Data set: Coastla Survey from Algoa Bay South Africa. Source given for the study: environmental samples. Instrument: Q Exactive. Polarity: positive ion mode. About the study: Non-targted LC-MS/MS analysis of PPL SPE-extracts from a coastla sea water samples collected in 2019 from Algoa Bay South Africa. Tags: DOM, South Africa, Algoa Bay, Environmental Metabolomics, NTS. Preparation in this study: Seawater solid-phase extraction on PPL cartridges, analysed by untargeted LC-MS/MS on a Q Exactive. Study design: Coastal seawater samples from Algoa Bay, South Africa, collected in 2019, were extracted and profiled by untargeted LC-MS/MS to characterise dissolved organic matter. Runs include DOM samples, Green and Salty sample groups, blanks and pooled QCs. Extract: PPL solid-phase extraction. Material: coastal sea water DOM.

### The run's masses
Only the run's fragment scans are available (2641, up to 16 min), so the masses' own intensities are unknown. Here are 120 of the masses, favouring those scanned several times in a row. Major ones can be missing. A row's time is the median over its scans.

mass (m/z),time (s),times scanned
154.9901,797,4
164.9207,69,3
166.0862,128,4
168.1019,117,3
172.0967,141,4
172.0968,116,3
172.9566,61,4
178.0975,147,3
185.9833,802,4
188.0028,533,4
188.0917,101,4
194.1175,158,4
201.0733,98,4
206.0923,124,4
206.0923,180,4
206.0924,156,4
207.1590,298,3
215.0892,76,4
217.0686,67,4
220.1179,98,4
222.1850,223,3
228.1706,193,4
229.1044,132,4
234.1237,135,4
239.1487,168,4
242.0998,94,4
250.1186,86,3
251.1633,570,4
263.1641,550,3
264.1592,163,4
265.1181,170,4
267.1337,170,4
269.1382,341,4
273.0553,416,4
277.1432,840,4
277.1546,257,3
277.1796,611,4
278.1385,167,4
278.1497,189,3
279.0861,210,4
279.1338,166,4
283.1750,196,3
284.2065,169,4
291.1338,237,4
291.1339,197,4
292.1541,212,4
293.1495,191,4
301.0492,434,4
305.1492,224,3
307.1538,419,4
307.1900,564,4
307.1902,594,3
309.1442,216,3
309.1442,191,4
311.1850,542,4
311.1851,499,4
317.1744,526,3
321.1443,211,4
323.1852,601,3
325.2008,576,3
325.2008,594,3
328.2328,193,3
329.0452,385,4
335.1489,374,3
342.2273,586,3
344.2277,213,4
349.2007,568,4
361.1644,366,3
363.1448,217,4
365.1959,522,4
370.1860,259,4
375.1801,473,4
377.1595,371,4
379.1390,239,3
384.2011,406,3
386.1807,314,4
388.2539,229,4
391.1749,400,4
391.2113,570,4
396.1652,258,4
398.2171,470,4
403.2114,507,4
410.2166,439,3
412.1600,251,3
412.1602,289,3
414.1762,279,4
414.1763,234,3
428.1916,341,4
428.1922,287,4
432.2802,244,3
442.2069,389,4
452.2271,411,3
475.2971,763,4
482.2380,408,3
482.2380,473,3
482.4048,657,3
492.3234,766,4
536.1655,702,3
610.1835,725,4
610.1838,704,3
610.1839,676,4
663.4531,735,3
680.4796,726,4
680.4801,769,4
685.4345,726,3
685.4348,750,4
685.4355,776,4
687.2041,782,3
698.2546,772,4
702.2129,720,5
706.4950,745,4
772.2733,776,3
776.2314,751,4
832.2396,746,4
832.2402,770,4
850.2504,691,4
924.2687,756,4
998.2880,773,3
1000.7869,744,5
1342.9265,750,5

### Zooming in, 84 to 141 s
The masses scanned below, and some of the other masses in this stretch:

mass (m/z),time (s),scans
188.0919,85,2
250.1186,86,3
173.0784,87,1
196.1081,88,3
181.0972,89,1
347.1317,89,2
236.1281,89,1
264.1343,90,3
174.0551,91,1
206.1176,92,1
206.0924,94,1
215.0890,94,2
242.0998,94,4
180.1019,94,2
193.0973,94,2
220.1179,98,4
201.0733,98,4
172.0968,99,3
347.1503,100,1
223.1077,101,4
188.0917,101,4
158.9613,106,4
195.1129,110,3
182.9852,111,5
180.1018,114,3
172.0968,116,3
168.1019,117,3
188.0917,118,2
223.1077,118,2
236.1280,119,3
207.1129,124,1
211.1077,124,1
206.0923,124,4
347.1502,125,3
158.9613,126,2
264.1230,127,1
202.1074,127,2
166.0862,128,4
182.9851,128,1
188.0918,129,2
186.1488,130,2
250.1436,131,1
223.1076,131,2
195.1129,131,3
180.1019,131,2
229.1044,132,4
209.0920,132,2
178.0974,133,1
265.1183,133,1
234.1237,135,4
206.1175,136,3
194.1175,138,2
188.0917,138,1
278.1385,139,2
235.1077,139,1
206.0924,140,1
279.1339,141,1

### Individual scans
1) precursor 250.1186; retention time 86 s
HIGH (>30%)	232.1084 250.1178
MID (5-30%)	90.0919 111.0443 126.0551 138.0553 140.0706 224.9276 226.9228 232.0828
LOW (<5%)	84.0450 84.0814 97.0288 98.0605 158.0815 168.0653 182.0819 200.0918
Tentative composition C12H16N3O3+. Confidence 0.77.
Peak assignments:
  84.0450 = C4H6NO+
  84.0814 = C5H10N+
  90.0919 = C4H12NO+
  97.0288 = C5H5O2+
  98.0605 = C5H8NO+
  111.0443 = C6H7O2+
  126.0551 = C6H8NO2+
  138.0553 = C7H8NO2+
  140.0706 = C7H10NO2+
  158.0815 = C7H12NO3+ loss of C5H4N2
  168.0653 = C8H10NO3+ loss of C4H6N2
  182.0819 = C9H12NO3+ loss of C3H4N2
  232.1084 = C12H14N3O2+ loss of H2O
  250.1178 = C12H16N3O3+ precursor

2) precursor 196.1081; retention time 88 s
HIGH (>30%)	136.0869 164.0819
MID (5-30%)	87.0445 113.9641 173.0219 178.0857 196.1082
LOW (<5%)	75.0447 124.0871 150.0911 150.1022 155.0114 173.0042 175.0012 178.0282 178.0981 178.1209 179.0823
Ion C9H14N3O2+, likely [M+H]+ of C9H13N3O2; structure open. Confidence 0.76.
Peak assignments:
  87.0445 = C4H7O2+
  124.0871 = C6H10N3+ loss of C3H4O2
  136.0869 = C7H10N3+ loss of C2H4O2
  164.0819 = C8H10N3O+ loss of CH4O
  196.1082 = C9H14N3O2+ precursor
Candidates for C9H13N3O2 [M+H]+, with the chance of each:
  N-(4,6-dimethylpyrimidin-2-yl)-2-methoxyacetamide, COCC(=O)Nc1nc(C)cc(C)n1 10%
  not listed 90%

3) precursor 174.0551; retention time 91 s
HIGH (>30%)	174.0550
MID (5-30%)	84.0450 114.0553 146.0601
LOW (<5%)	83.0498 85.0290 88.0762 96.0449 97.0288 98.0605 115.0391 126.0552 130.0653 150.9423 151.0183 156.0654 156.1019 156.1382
Ion C10H8NO2+, likely [M+H]+ of C10H7NO2; structure open.

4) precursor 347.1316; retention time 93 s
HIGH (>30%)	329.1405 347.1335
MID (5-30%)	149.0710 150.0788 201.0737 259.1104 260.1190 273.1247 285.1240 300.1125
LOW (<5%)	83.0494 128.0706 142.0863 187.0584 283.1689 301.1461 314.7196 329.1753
Precursor loses C6H10O4 to 201.0737. By mass alone: 142.0863 C7H12NO2+, 128.0706 C6H10NO2+, 83.0494 C5H7O+. Formula: undetermined. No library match.

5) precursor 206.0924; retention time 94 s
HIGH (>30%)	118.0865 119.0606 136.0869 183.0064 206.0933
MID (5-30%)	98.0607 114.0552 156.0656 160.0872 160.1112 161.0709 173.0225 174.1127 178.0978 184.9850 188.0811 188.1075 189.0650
Ion C10H12N3O2+, likely [M+H]+ of C10H11N3O2; structure open. Confidence 0.81.
Peak assignments:
  98.0607 = C5H8NO+
  114.0552 = C5H8NO2+ loss of C5H4N2
  119.0606 = C7H7N2+ loss of C3H5NO2
  136.0869 = C7H10N3+ loss of C3H2O2
  160.0872 = C9H10N3+ loss of CH2O2
  161.0709 = C9H9N2O+ loss of CH3NO
  178.0978 = C9H12N3O+ loss of CO
  188.0811 = C10H10N3O+ loss of H2O
  189.0650 = C10H9N2O2+ loss of NH3
  206.0933 = C10H12N3O2+ precursor
Candidates for C10H11N3O2 [M+H]+, with the chance of each:
  NC(Cc1c[nH]c2ncccc12)C(=O)O 19%
  not listed 81%

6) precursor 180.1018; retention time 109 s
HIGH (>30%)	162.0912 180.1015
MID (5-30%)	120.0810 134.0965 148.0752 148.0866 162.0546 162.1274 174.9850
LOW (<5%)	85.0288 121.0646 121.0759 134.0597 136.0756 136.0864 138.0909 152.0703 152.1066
Ion C10H14NO2+, likely [M+H]+ of C10H13NO2; structure open. Confidence 0.83.
Peak assignments:
  85.0288 = C4H5O2+ loss of C6H9N
  120.0810 = C8H10N+ loss of C2H4O2
  121.0646 = C8H9O+ loss of C2H5NO
  134.0597 = C8H8NO+ loss of C2H6O
  134.0965 = C9H12N+ loss of CH2O2
  136.0756 = C8H10NO+ loss of C2H4O
  138.0909 = C8H12NO+ loss of C2H2O
  148.0752 = C9H10NO+ loss of CH4O
  152.0703 = C8H10NO2+ loss of C2H4
  152.1066 = C9H14NO+ loss of CO
  162.0912 = C10H12NO+ loss of H2O
  180.1015 = C10H14NO2+ precursor

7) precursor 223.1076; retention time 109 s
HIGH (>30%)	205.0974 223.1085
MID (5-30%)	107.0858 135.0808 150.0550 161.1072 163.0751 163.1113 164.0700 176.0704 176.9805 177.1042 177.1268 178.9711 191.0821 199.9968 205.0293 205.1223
Ion C11H15N2O3+, likely [M+H]+ of C11H14N2O3; structure open. Confidence 0.77.
Peak assignments:
  107.0858 = C8H11+
  150.0550 = C8H8NO2+ loss of C3H7NO
  163.0751 = C10H11O2+ loss of CH4N2O
  164.0700 = C9H10NO2+ loss of C2H5NO
  176.0704 = C10H10NO2+ loss of CH5NO
  191.0821 = C10H11N2O2+ loss of CH4O
  205.0974 = C11H13N2O2+ loss of H2O
  223.1085 = C11H15N2O3+ precursor

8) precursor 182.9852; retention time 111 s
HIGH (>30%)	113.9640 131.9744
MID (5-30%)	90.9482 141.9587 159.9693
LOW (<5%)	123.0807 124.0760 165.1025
Probably not a sample metabolite as such: iron adduct ion, FeC5H7N2O2+. This scan alone may not settle the call. Confidence 0.84.

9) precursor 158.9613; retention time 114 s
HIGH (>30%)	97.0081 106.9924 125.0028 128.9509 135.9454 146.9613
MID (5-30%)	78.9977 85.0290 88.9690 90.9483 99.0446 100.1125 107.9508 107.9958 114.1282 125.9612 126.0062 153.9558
Reads as salt cluster ion. Confidence 0.97.

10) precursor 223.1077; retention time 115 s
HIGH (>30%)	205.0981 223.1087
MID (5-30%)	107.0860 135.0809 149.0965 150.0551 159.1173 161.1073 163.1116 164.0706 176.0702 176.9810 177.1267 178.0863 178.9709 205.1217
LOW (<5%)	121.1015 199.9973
Ion C11H15N2O3+, likely [M+H]+ of C11H14N2O3; structure open. Confidence 0.78.
Peak assignments:
  107.0860 = C8H11+
  150.0551 = C8H8NO2+ loss of C3H7NO
  164.0706 = C9H10NO2+ loss of C2H5NO
  176.0702 = C10H10NO2+ loss of CH5NO
  178.0863 = C10H12NO2+ loss of CH3NO
  205.0981 = C11H13N2O2+ loss of H2O
  223.1087 = C11H15N2O3+ precursor

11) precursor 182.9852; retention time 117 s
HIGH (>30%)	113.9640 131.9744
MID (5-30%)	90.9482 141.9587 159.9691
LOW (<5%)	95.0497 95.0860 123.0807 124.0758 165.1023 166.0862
Probably not a sample metabolite as such: iron adduct ion, FeC5H7N2O2+. This scan alone may not settle the call. Confidence 0.84.

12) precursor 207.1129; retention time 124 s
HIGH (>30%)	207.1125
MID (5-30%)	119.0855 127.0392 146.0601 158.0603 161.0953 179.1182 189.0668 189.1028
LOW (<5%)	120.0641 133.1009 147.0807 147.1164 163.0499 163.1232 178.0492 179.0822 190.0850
Tentative composition C11H15N2O2+. Confidence 0.84.
Peak assignments:
  119.0855 = C9H11+ loss of C2H4N2O2
  146.0601 = C9H8NO+ loss of C2H7NO
  147.0807 = C10H11O+ loss of CH4N2O
  158.0603 = C10H8NO+
  163.0499 = C8H7N2O2+ loss of C3H8
  163.1232 = C10H15N2+ loss of CO2
  179.0822 = C9H11N2O2+ loss of C2H4
  179.1182 = C10H15N2O+ loss of CO
  189.1028 = C11H13N2O+ loss of H2O
  207.1125 = C11H15N2O2+ precursor

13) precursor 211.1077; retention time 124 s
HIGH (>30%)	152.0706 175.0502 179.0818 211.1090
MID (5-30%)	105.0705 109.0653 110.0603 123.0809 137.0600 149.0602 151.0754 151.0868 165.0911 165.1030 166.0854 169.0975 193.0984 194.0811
Ion C10H15N2O3+, likely [M+H]+ of C10H14N2O3; structure open. Confidence 0.78.
Peak assignments:
  105.0705 = C8H9+
  109.0653 = C7H9O+
  110.0603 = C6H8NO+
  137.0600 = C8H9O2+ loss of C2H6N2O
  149.0602 = C9H9O2+ loss of CH6N2O
  151.0754 = C9H11O2+ loss of CH4N2O
  151.0868 = C8H11N2O+ loss of C2H4O2
  152.0706 = C8H10NO2+ loss of C2H5NO
  165.1030 = C9H13N2O+ loss of CH2O2
  166.0854 = C9H12NO2+ loss of CH3NO
  169.0975 = C8H13N2O2+ loss of C2H2O
  179.0818 = C9H11N2O2+ loss of CH4O
  194.0811 = C10H12NO3+ loss of NH3
  211.1090 = C10H15N2O3+ precursor

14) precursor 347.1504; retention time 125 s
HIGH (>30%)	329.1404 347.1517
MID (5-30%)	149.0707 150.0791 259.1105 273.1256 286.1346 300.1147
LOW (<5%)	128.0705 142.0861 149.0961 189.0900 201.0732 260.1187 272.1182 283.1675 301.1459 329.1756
Precursor loses H2O to 329.1404. By mass alone: 149.0707 C8H9N2O+, 142.0861 C7H12NO2+, 128.0705 C6H10NO2+. Candidate ion formulas, none certain: C20H19N4O2+ 0.25. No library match.

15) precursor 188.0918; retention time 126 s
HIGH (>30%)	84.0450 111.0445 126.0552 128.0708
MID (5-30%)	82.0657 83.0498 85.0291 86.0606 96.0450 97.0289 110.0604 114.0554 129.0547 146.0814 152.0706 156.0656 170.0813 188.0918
Composition C8H14NO4+; not identified further. Confidence 1.00.
Peak assignments:
  82.0657 = C5H8N+
  83.0498 = C5H7O+
  84.0450 = C4H6NO+
  85.0291 = C4H5O2+
  86.0606 = C4H8NO+
  96.0450 = C5H6NO+ loss of C3H8O3
  97.0289 = C5H5O2+ loss of C3H9NO2
  110.0604 = C6H8NO+ loss of C2H6O3
  111.0445 = C6H7O2+ loss of C2H7NO2
  114.0554 = C5H8NO2+ loss of C3H6O2
  126.0552 = C6H8NO2+ loss of C2H6O2
  128.0708 = C6H10NO2+ loss of C2H4O2
  129.0547 = C6H9O3+ loss of C2H5NO
  146.0814 = C6H12NO3+ loss of C2H2O
  152.0706 = C8H10NO2+ loss of 2 H2O
  156.0656 = C7H10NO3+ loss of CH4O
  170.0813 = C8H12NO3+ loss of H2O
  188.0918 = C8H14NO4+ precursor

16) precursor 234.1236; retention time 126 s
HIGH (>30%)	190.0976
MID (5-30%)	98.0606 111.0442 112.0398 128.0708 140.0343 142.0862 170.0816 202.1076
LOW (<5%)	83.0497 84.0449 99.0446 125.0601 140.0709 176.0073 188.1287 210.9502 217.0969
Tentative composition C12H16N3O2+. Confidence 0.88.
Peak assignments:
  84.0449 = C4H6NO+
  98.0606 = C5H8NO+
  111.0442 = C6H7O2+
  112.0398 = C5H6NO2+
  125.0601 = C7H9O2+
  128.0708 = C6H10NO2+
  142.0862 = C7H12NO2+ loss of C5H4N2
  190.0976 = C10H12N3O+ loss of C2H4O
  217.0969 = C12H13N2O2+ loss of NH3

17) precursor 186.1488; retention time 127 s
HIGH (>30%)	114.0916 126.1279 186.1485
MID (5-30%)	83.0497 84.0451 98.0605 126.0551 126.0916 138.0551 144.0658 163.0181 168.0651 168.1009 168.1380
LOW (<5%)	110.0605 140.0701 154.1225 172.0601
Ion C10H20NO2+, likely [M+H]+ of C10H19NO2; structure open. Confidence 0.76.
Peak assignments:
  83.0497 = C5H7O+
  84.0451 = C4H6NO+
  98.0605 = C5H8NO+ loss of C5H12O
  114.0916 = C6H12NO+ loss of C4H8O
  126.0916 = C7H12NO+ loss of C3H8O
  126.1279 = C8H16N+ loss of C2H4O2
  154.1225 = C9H16NO+ loss of CH4O
  168.1380 = C10H18NO+ loss of H2O
  186.1485 = C10H20NO2+ precursor

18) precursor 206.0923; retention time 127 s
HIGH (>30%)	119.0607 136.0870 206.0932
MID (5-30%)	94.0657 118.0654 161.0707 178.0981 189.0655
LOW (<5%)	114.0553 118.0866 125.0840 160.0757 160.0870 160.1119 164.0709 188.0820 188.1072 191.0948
Composition C10H12N3O2+; not identified further. Confidence 0.99.
Peak assignments:
  94.0657 = C6H8N+
  114.0553 = C5H8NO2+ loss of C5H4N2
  118.0654 = C8H8N+ loss of C2H4N2O2
  119.0607 = C7H7N2+ loss of C3H5NO2
  136.0870 = C7H10N3+ loss of C3H2O2
  160.0870 = C9H10N3+ loss of CH2O2
  161.0707 = C9H9N2O+ loss of CH3NO
  164.0709 = C9H10NO2+ loss of CH2N2
  178.0981 = C9H12N3O+ loss of CO
  188.0820 = C10H10N3O+ loss of H2O
  189.0655 = C10H9N2O2+ loss of NH3
  206.0932 = C10H12N3O2+ precursor

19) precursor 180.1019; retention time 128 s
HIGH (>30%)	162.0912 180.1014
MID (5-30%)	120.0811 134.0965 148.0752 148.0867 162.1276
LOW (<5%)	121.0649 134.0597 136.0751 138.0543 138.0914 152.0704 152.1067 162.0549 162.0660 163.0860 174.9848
Ion C10H14NO2+, likely [M+H]+ of C10H13NO2; structure open. Confidence 0.83.
Peak assignments:
  120.0811 = C8H10N+ loss of C2H4O2
  121.0649 = C8H9O+ loss of C2H5NO
  134.0597 = C8H8NO+ loss of C2H6O
  134.0965 = C9H12N+ loss of CH2O2
  136.0751 = C8H10NO+ loss of C2H4O
  138.0543 = C7H8NO2+ loss of C3H6
  138.0914 = C8H12NO+ loss of C2H2O
  148.0752 = C9H10NO+ loss of CH4O
  152.0704 = C8H10NO2+ loss of C2H4
  152.1067 = C9H14NO+ loss of CO
  162.0912 = C10H12NO+ loss of H2O
  180.1014 = C10H14NO2+ precursor

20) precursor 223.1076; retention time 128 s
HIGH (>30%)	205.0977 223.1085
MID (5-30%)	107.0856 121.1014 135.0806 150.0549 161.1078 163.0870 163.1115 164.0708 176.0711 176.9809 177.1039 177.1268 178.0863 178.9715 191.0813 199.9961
Ion C11H15N2O3+, likely [M+H]+ of C11H14N2O3; structure open. Confidence 0.77.
Peak assignments:
  107.0856 = C8H11+
  150.0549 = C8H8NO2+ loss of C3H7NO
  163.0870 = C9H11N2O+ loss of C2H4O2
  164.0708 = C9H10NO2+ loss of C2H5NO
  176.0711 = C10H10NO2+ loss of CH5NO
  178.0863 = C10H12NO2+ loss of CH3NO
  191.0813 = C10H11N2O2+ loss of CH4O
  205.0977 = C11H13N2O2+ loss of H2O
  223.1085 = C11H15N2O3+ precursor

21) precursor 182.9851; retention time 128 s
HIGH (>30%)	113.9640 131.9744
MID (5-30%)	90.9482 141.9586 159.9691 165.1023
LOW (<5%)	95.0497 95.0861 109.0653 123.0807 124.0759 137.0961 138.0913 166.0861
Reads as inorganic or metal-containing ion. This scan alone may not settle the call. Confidence 0.78.

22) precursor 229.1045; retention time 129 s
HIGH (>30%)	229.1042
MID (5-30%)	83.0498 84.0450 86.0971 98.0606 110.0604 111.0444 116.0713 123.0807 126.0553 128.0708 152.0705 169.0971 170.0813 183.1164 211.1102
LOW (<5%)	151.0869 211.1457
By mass alone: 170.0813 C8H12NO3+, 169.0971 C8H13N2O2+, 152.0705 C8H10NO2+, 151.0869 C8H11N2O+, 110.0604 C6H8NO+. Formula: undetermined. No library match.

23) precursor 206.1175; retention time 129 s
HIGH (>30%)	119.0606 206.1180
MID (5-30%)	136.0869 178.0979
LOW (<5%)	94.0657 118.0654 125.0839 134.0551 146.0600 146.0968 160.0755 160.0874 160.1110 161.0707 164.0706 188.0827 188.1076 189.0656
Tentative composition C12H16NO2+.

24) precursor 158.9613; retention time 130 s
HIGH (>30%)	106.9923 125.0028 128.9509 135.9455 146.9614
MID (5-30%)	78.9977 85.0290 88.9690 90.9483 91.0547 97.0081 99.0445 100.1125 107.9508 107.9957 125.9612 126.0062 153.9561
Reads as salt cluster ion. Confidence 0.97.

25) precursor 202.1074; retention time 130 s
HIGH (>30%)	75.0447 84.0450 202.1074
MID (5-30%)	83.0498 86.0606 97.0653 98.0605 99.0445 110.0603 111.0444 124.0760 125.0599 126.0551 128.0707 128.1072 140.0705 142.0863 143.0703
Composition C9H16NO4+; not identified further. Confidence 1.00.
Peak assignments:
  75.0447 = C3H7O2+
  83.0498 = C5H7O+
  84.0450 = C4H6NO+
  86.0606 = C4H8NO+
  97.0653 = C6H9O+
  98.0605 = C5H8NO+
  99.0445 = C5H7O2+
  110.0603 = C6H8NO+ loss of C3H8O3
  111.0444 = C6H7O2+ loss of C3H9NO2
  124.0760 = C7H10NO+ loss of C2H6O3
  125.0599 = C7H9O2+ loss of C2H7NO2
  126.0551 = C6H8NO2+ loss of C3H8O2
  128.0707 = C6H10NO2+ loss of C3H6O2
  128.1072 = C7H14NO+ loss of C2H2O3
  140.0705 = C7H10NO2+ loss of C2H6O2
  142.0863 = C7H12NO2+ loss of C2H4O2
  143.0703 = C7H11O3+ loss of C2H5NO
  202.1074 = C9H16NO4+ precursor

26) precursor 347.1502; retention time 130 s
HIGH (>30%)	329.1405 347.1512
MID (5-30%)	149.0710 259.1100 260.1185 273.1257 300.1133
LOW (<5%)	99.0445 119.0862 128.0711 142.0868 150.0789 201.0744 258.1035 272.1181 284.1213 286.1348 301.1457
Best formula C20H18N4O2 as [M+H]+; not identified further.
Peak assignments:
  99.0445 = C5H7O2+
  119.0862 = C9H11+
  128.0711 = C6H10NO2+
  142.0868 = C7H12NO2+
  149.0710 = C8H9N2O+
  258.1035 = C17H12N3+ loss of C3H7NO2
  259.1100 = C17H13N3+•
  260.1185 = C17H14N3+ loss of C3H5NO2
  272.1181 = C18H14N3+ loss of C2H5NO2
  273.1257 = C18H15N3+•
  286.1348 = C19H16N3+ loss of CH3NO2
  300.1133 = C19H14N3O+ loss of CH5NO
  301.1457 = C19H17N4+ loss of CH2O2
  329.1405 = C20H17N4O+ loss of H2O
  347.1512 = C20H19N4O2+ precursor

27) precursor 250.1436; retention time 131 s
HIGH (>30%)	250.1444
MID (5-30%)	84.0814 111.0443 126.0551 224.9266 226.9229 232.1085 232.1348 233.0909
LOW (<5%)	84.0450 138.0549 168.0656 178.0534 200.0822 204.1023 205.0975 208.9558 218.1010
Tentative composition C14H20NO3+. Confidence 0.80.
Peak assignments:
  84.0450 = C4H6NO+
  84.0814 = C5H10N+
  111.0443 = C6H7O2+
  126.0551 = C6H8NO2+
  138.0549 = C7H8NO2+
  168.0656 = C8H10NO3+ loss of C6H10
  204.1023 = C12H14NO2+ loss of C2H6O
  232.1085 = C14H16O3+•
  250.1444 = C14H20NO3+ precursor

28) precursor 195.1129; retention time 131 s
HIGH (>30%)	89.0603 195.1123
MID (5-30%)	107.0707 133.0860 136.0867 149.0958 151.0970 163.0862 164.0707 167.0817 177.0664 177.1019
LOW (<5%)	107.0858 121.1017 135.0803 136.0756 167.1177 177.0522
Composition C10H15N2O2+; not identified further. Confidence 0.99.
Peak assignments:
  107.0858 = C8H11+ loss of C2H4N2O2
  163.0862 = C9H11N2O+ loss of CH4O
  164.0707 = C9H10NO2+ loss of CH5N
  167.0817 = C8H11N2O2+ loss of C2H4
  177.1019 = C10H13N2O+ loss of H2O
  195.1123 = C10H15N2O2+ precursor

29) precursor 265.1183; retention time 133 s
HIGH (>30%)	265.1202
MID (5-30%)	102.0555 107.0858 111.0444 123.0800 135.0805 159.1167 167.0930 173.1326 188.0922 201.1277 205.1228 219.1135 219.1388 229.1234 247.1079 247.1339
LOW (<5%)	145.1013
Precursor loses H2O to 247.1079, CH2O2 to 219.1135. By mass alone: 173.1326 C13H17+, 111.0444 C6H7O2+, 107.0858 C8H11+, 102.0555 C4H8NO2+. Formula: undetermined. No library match.

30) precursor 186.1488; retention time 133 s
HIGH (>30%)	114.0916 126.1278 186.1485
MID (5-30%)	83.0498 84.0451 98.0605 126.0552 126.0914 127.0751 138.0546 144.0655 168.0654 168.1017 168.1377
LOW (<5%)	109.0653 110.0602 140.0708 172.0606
Ion C10H20NO2+, likely [M+H]+ of C10H19NO2; structure open. Confidence 0.76.
Peak assignments:
  83.0498 = C5H7O+
  84.0451 = C4H6NO+
  98.0605 = C5H8NO+ loss of C5H12O
  109.0653 = C7H9O+
  114.0916 = C6H12NO+ loss of C4H8O
  126.0914 = C7H12NO+ loss of C3H8O
  126.1278 = C8H16N+ loss of C2H4O2
  127.0751 = C7H11O2+ loss of C3H9N
  168.1377 = C10H18NO+ loss of H2O
  186.1485 = C10H20NO2+ precursor

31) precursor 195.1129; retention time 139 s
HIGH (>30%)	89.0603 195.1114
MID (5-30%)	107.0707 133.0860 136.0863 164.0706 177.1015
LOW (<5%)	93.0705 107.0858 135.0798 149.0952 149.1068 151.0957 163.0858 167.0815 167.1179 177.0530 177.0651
Ion C10H15N2O2+, likely [M+H]+ of C10H14N2O2; structure open. Confidence 0.78.
Peak assignments:
  164.0706 = C9H10NO2+ loss of CH5N
  167.0815 = C8H11N2O2+ loss of C2H4
  177.1015 = C10H13N2O+ loss of H2O
  195.1114 = C10H15N2O2+ precursor
Candidates for C10H14N2O2 [M+H]+, with the chance of each:
  O=C1C2CCCN2C(=O)C2CCCN12 11%
  Laccarin, CC(O)=C1C(O)=NC2C1=NCCC2C 4%
  not listed 85%

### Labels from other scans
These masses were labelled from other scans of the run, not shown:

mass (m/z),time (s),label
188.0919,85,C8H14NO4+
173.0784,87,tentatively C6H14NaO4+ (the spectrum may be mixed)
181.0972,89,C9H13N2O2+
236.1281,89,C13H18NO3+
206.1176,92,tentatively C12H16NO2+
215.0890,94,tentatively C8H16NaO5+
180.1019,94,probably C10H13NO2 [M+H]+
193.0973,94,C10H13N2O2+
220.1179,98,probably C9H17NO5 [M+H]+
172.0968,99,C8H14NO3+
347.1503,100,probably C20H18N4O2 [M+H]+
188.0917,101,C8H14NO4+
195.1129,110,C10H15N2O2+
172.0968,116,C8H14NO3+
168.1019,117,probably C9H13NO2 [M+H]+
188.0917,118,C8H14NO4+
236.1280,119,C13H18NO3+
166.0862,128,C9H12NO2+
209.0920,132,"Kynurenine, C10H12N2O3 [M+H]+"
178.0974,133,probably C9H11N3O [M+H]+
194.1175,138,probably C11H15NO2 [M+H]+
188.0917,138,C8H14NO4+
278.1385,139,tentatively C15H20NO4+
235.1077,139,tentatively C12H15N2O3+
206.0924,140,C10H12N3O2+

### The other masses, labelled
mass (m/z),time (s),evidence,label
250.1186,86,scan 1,tentatively C12H16N3O3+
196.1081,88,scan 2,probably C9H13N3O2 [M+H]+
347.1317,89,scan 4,not assigned
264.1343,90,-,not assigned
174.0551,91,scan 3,probably C10H7NO2 [M+H]+
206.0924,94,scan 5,probably C10H11N3O2 [M+H]+
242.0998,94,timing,probably [M+Na]+ of the molecule that gives 220.1179 (C9H17NO5)
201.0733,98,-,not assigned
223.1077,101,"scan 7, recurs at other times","probably C11H14N2O3 [M+H]+ (perhaps background, or a peak's tail)"
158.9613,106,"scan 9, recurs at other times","probably a salt cluster ion (perhaps background, or a peak's tail)"
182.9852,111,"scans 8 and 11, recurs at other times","probably an iron adduct ion (perhaps background, or a peak's tail)"
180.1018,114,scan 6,probably C10H13NO2 [M+H]+
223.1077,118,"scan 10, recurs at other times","probably C11H14N2O3 [M+H]+ (perhaps background, or a peak's tail)"
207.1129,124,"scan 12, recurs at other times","tentatively C11H15N2O2+ (perhaps background, or a peak's tail)"
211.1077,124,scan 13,probably C10H14N2O3 [M+H]+
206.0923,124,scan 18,C10H12N3O2+
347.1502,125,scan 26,probably C20H18N4O2 [M+H]+
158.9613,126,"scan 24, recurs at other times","probably a salt cluster ion (perhaps background, or a peak's tail)"
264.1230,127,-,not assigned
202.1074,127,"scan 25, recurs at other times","C9H16NO4+ (perhaps background, or a peak's tail)"
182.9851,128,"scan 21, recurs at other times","probably an inorganic or metal-containing ion (perhaps background, or a peak's tail)"
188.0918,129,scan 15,C8H14NO4+
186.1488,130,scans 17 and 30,probably C10H19NO2 [M+H]+
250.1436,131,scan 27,tentatively C14H20NO3+
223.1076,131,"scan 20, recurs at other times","probably C11H14N2O3 [M+H]+ (perhaps background, or a peak's tail)"
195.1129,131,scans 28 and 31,probably C10H14N2O2 [M+H]+
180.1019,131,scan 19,probably C10H13NO2 [M+H]+
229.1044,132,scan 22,not assigned
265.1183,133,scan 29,not assigned
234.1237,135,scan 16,tentatively C12H16N3O2+
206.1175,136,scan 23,tentatively C12H16NO2+
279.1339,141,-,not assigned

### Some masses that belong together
- At 98 s, 2 masses probably come from one molecule, C9H17NO5: 220.1179 [M+H]+ and 242.0998 [M+Na]+.